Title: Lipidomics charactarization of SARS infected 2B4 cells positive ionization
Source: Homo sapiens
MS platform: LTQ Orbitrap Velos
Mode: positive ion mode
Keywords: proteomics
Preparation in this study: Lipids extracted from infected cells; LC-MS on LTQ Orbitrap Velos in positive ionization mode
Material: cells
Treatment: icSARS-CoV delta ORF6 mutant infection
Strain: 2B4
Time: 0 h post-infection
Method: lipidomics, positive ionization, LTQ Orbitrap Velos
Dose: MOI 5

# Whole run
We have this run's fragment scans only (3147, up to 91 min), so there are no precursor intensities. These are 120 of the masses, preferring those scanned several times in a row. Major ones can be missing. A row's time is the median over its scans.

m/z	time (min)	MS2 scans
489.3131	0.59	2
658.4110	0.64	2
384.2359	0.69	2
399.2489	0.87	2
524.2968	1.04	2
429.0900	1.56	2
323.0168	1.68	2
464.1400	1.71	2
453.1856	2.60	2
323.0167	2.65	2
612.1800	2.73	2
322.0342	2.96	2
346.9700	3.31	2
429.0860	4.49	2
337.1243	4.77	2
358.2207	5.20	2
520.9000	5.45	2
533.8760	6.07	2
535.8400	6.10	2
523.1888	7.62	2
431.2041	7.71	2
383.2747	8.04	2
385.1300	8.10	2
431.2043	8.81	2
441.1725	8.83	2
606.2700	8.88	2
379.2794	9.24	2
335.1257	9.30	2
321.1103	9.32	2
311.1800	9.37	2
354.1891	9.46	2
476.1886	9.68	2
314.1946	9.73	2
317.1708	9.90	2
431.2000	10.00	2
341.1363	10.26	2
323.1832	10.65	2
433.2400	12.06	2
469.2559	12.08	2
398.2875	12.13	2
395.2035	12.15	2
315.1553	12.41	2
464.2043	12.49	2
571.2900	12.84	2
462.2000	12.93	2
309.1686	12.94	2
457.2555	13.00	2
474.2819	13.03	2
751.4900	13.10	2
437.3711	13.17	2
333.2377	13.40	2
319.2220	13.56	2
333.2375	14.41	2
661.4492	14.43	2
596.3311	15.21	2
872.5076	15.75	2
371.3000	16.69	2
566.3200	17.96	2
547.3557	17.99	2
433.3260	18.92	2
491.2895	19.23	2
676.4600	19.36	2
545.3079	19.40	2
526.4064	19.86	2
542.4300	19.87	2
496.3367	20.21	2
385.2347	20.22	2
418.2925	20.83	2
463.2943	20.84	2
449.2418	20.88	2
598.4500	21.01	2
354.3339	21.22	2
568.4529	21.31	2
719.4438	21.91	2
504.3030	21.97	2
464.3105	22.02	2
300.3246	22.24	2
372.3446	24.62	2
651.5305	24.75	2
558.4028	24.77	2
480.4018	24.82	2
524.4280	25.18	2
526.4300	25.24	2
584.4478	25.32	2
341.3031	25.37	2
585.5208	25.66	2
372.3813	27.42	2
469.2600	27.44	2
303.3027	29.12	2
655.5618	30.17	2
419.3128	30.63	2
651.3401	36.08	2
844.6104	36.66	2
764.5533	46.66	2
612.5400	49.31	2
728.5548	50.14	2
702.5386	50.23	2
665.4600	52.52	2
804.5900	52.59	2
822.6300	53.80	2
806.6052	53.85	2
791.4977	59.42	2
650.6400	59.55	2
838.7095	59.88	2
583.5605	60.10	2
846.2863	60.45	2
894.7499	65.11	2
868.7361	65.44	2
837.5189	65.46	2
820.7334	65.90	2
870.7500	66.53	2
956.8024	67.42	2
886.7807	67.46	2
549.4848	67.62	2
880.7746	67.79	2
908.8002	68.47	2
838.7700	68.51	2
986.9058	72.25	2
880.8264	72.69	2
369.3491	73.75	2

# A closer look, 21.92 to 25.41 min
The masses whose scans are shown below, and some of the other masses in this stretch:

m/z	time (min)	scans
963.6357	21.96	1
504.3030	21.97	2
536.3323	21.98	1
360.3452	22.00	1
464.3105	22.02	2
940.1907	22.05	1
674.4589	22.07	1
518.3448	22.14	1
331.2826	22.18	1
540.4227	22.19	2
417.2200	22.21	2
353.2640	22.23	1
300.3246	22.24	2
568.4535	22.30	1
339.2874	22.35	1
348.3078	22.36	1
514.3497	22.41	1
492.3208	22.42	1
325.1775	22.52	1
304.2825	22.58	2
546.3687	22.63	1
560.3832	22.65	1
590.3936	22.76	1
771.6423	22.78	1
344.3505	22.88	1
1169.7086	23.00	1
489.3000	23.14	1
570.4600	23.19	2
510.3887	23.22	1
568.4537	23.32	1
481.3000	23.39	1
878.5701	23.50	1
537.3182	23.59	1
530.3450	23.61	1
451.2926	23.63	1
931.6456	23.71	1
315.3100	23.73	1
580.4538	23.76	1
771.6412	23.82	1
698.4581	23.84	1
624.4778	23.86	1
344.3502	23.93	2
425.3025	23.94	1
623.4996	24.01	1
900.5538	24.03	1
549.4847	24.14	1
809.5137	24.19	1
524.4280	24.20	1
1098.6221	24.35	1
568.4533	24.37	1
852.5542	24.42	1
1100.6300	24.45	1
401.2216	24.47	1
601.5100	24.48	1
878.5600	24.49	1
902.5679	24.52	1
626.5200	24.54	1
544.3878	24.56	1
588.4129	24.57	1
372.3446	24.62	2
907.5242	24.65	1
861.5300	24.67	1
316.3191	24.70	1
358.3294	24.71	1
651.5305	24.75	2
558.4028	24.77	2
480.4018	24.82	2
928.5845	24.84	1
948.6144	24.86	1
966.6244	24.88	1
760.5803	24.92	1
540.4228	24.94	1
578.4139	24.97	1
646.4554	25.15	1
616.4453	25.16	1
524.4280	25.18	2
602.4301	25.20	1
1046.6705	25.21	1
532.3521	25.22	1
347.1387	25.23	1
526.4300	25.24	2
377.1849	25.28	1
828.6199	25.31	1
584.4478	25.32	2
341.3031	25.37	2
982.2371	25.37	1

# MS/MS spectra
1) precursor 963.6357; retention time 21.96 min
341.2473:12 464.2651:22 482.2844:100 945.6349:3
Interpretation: Composition C46H97N2O14P2+; not identified further. Confidence 0.98.

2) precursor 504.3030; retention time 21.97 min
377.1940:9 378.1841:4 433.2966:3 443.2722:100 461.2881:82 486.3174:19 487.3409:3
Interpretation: Composition C23H48NNaO7P+; not identified further. A better scan would help confirm this. Some main peaks are unassigned, so the spectrum may be mixed.

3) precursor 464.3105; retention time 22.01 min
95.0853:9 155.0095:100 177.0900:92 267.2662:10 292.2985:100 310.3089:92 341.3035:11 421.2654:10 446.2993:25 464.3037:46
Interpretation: Neutral losses: H2O to 446.2993. Assigned product ions: 310.3089 C20H40NO+, 292.2985 C20H38N+, 155.0095 C3H8O5P+. Ion C23H47NO6P+, likely [M+H]+ of C23H46NO6P; structure open. Confidence 0.73. Class: Glycerophospholipids.

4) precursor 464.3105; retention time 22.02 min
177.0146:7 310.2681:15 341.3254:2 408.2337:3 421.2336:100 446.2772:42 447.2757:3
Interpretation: Composition C23H47NO6P+; not identified further. A better scan would help confirm this. Some main peaks are unassigned, so the spectrum may be mixed.

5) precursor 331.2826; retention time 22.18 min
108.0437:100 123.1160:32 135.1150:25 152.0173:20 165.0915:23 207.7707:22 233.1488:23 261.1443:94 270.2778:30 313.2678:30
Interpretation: Tentative composition C19H39O4+. A better scan would help confirm this.

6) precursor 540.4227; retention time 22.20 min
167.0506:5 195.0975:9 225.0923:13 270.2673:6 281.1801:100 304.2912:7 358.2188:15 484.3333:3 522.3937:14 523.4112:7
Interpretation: Tentative composition C31H58NO6+. A better scan would help confirm this.

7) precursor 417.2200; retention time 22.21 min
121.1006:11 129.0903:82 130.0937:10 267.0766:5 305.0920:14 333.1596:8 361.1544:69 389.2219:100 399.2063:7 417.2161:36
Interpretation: Fragments with one fitting formula: 129.0903 C7H13O2+, 121.1006 C9H13+. Formula: undetermined. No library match.

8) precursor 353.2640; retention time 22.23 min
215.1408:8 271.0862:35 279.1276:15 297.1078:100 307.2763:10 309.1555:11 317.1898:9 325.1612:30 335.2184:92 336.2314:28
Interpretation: Tentative composition C19H38NaO4+. Another ion of the same compound would help confirm this. Some main peaks are unassigned, so the spectrum may be mixed.

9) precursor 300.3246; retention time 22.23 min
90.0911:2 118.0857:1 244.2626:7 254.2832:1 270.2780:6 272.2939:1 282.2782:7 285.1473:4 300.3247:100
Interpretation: Neutral losses: C2H4 to 272.2939, C2H6O to 254.2832, C4H8 to 244.2626. Tentative composition C19H42NO+. A better scan would help confirm this. Confidence 0.89.

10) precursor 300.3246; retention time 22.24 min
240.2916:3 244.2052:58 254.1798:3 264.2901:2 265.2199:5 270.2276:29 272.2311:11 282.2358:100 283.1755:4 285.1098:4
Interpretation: Composition C19H42NO+; not identified further. A better scan would help confirm this. Some main peaks are unassigned, so the spectrum may be mixed.

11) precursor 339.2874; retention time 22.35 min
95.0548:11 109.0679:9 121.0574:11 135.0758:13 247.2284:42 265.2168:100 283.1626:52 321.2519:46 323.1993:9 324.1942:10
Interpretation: Tentative composition C21H39O3+. A better scan would help confirm this.

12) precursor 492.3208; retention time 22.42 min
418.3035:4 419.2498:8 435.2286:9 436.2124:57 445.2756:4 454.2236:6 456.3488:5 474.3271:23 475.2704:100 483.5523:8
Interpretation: Tentative composition C28H47NO4P+. Another ion of the same compound would help confirm this. Some main peaks are unassigned, so the spectrum may be mixed.

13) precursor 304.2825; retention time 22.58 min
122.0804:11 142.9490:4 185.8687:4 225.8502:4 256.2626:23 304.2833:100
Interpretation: Tentative composition C17H38NO3+. Confidence 0.77.

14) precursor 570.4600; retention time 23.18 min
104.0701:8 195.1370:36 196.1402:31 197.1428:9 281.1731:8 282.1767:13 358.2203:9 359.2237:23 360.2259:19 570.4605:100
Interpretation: Fragments with one fitting formula: 104.0701 C4H10NO2+. Formula: undetermined. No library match.

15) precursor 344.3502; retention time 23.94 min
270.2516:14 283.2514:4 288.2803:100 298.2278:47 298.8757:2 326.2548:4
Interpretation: Tentative composition C21H46NO2+. A better scan would help confirm this. Some main peaks are unassigned, so the spectrum may be mixed.

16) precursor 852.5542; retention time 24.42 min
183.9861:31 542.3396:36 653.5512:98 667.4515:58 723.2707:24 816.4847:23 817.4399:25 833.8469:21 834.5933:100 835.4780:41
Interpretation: Tentative composition C43H83NO13P+. A better scan would help confirm this.

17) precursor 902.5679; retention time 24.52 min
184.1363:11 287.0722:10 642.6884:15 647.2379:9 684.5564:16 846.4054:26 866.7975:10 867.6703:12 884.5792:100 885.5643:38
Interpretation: Tentative composition C47H85NO13P+. Another ion of the same compound would help confirm this.

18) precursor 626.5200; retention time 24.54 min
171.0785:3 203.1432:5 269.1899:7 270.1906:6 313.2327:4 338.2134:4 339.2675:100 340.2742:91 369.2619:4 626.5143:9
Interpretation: Tentative composition C41H69O4+.

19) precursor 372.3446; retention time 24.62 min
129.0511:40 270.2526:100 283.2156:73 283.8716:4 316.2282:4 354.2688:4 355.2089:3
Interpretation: Tentative composition C22H46NO3+. A better scan would help confirm this. Some main peaks are unassigned, so the spectrum may be mixed.

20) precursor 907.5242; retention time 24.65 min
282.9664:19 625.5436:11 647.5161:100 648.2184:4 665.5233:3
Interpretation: Ion C47H81NaO13P+, likely [M+Na]+ of C47H81O13P; structure open. A better scan would help confirm this. Confidence 0.76.

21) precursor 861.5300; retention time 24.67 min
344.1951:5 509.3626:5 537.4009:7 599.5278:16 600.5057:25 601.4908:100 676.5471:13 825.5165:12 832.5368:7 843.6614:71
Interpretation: Tentatively the lipid PI 34:1 (C43H81O13P, [M+Na]+). What was isolated is the M+2 isotope of that ion. Confidence 0.52.

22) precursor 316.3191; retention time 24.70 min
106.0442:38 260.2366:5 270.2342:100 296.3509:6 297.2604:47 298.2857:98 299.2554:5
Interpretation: Tentative composition C19H42NO2+.

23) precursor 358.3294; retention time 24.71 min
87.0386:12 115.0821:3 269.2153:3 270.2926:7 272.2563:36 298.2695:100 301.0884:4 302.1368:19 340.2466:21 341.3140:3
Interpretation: Tentative composition C21H44NO3+. A better scan would help confirm this.

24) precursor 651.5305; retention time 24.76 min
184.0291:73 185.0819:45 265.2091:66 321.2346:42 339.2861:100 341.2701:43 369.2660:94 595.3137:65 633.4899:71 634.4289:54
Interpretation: Composition C43H71O4+; not identified further. A better scan would help confirm this. Some main peaks are unassigned, so the spectrum may be mixed.

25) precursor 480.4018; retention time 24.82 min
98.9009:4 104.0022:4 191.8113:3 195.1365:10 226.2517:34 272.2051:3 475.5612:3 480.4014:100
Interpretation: Assigned product ions: 226.2517 C15H32N+, 195.1365 C12H19O2+. Tentative composition C29H54NO4+. Confidence 0.74.

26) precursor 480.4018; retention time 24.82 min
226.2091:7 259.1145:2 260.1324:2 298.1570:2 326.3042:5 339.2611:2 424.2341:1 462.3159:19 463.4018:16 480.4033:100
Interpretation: Tentative composition C29H54NO4+. A better scan would help confirm this.

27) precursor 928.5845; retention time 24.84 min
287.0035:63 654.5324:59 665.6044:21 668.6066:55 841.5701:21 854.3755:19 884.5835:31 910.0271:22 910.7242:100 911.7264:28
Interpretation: Tentative composition C49H87NO13P+. A better scan would help confirm this.

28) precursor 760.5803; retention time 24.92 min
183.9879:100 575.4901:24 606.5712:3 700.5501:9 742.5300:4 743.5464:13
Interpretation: Tentative composition C42H83NO8P+. A better scan would help confirm this.

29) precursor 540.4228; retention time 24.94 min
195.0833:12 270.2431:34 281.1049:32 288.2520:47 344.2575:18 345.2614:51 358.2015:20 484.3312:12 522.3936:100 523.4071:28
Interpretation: Tentative composition C31H58NO6+. A better scan would help confirm this.

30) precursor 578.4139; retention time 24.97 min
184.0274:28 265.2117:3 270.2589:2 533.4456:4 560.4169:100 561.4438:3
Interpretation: Composition C30H61NO7P+; not identified further. A better scan would help confirm this. Some main peaks are unassigned, so the spectrum may be mixed.

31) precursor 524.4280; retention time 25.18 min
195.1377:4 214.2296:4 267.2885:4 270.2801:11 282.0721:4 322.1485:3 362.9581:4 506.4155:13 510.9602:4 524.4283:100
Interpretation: Tentative composition C31H58NO5+.

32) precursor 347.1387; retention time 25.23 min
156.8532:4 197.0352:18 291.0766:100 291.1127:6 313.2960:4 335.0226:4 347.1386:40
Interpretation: Neutral losses: C4H8 to 291.0766. Candidate ion formulas, none certain: C19H24O4P+, score 0.61; C24H20NaO+, score 0.08. Top candidate: [M+H]+ of C19H23O4P. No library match.

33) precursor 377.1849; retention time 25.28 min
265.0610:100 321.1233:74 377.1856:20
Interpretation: Neutral losses: C4H8 to 321.1233. Tentative composition C21H30O4P+. Confidence 0.65. Class: Organic phosphoric acids and derivatives.
Structure candidates for C21H29O4P [M+H]+, most likely first: bis(4-tert-butylphenyl) methyl phosphate, COP(=O)(Oc1ccc(C(C)(C)C)cc1)Oc1ccc(C(C)(C)C)cc1, p=0.21 | bis(2-tert-butylphenyl) methyl phosphate, COP(=O)(Oc1ccccc1C(C)(C)C)Oc1ccccc1C(C)(C)C, p=0.04 | not listed, p=0.75

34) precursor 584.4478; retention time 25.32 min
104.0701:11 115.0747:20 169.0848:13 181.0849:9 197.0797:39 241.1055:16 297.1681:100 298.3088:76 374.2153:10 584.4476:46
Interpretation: Tentative composition C33H62NO7+. Confidence 0.89.

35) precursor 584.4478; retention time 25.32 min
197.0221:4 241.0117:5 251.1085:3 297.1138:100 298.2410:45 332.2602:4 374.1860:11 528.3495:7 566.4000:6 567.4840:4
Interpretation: Tentative composition C33H62NO7+. A better scan would help confirm this.

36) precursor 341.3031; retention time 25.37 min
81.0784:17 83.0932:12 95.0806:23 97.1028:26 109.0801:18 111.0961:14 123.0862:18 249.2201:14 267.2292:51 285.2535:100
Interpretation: Tentative composition C21H41O3+. Some main peaks are unassigned, so the spectrum may be mixed.

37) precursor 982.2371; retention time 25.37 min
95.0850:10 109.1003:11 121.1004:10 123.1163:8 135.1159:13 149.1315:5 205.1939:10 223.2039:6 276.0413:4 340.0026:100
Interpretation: Fragments with one fitting formula: 135.1159 C10H15+, 123.1163 C9H15+, 121.1004 C9H13+, 109.1003 C8H13+, 95.0850 C7H11+. Formula: undetermined. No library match.

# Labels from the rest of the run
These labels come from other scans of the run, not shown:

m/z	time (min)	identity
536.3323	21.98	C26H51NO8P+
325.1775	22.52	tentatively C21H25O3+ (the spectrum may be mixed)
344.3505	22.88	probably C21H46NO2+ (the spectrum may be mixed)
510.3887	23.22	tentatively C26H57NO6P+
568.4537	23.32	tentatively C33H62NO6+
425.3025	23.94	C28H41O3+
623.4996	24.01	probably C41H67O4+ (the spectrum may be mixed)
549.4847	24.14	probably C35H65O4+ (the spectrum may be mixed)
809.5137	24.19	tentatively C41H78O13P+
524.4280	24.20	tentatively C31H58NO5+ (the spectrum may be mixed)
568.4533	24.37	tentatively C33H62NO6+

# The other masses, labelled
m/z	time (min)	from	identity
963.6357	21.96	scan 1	C46H97N2O14P2+
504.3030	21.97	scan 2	probably C23H48NNaO7P+ (the spectrum may be mixed)
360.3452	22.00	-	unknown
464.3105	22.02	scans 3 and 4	probably C23H46NO6P [M+H]+
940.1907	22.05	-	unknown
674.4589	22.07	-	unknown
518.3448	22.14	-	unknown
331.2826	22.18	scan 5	tentatively C19H39O4+
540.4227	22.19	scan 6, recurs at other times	tentatively C31H58NO6+ (perhaps background, or a peak's tail)
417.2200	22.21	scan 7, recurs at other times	unknown (perhaps background, or a peak's tail)
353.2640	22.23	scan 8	tentatively C19H38NaO4+ (the spectrum may be mixed)
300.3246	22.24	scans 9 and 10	tentatively C19H42NO+
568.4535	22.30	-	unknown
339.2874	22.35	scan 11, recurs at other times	tentatively C21H39O3+ (perhaps background, or a peak's tail)
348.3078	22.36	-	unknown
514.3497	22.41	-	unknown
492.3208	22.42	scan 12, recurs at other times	tentatively C28H47NO4P+ (the spectrum may be mixed) (perhaps background, or a peak's tail)
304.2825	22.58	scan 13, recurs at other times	tentatively C17H38NO3+ (perhaps background, or a peak's tail)
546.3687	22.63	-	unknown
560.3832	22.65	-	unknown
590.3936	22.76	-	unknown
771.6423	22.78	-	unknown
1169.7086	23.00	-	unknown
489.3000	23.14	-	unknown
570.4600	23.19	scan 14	unknown
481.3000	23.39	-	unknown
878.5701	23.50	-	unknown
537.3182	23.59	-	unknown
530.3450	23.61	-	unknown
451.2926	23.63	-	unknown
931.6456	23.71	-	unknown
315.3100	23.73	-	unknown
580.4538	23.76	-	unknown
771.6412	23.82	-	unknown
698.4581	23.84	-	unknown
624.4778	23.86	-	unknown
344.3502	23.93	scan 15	tentatively C21H46NO2+ (the spectrum may be mixed)
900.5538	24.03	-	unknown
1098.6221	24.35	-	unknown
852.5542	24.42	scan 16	tentatively C43H83NO13P+
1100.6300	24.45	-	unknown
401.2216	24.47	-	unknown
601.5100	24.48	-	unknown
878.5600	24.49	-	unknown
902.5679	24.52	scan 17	tentatively C47H85NO13P+
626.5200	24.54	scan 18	perhaps an isotope peak of C41H69O4+
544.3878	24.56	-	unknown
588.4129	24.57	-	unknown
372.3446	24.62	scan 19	tentatively C22H46NO3+ (the spectrum may be mixed)
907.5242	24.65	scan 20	probably C47H81O13P [M+Na]+
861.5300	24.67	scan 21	perhaps an isotope peak of C43H81NaO13P+
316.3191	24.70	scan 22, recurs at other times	tentatively C19H42NO2+ (perhaps background, or a peak's tail)
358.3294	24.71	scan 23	tentatively C21H44NO3+
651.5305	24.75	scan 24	probably C43H71O4+ (the spectrum may be mixed)
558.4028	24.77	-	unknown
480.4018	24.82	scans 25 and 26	tentatively C29H54NO4+
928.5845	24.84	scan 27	tentatively C49H87NO13P+
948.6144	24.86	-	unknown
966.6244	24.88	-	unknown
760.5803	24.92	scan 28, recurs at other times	tentatively C42H83NO8P+ (perhaps background, or a peak's tail)
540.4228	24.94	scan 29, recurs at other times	tentatively C31H58NO6+ (perhaps background, or a peak's tail)
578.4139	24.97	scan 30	probably C30H61NO7P+ (the spectrum may be mixed)
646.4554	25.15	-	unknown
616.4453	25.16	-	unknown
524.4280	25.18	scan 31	tentatively C31H58NO5+
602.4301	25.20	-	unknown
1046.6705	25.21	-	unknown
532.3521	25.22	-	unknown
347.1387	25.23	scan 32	unknown
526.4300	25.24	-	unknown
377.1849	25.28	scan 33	tentatively C21H30O4P+
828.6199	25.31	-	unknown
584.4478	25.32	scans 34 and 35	tentatively C33H62NO7+
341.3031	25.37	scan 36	tentatively C21H41O3+ (the spectrum may be mixed)
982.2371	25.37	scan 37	unknown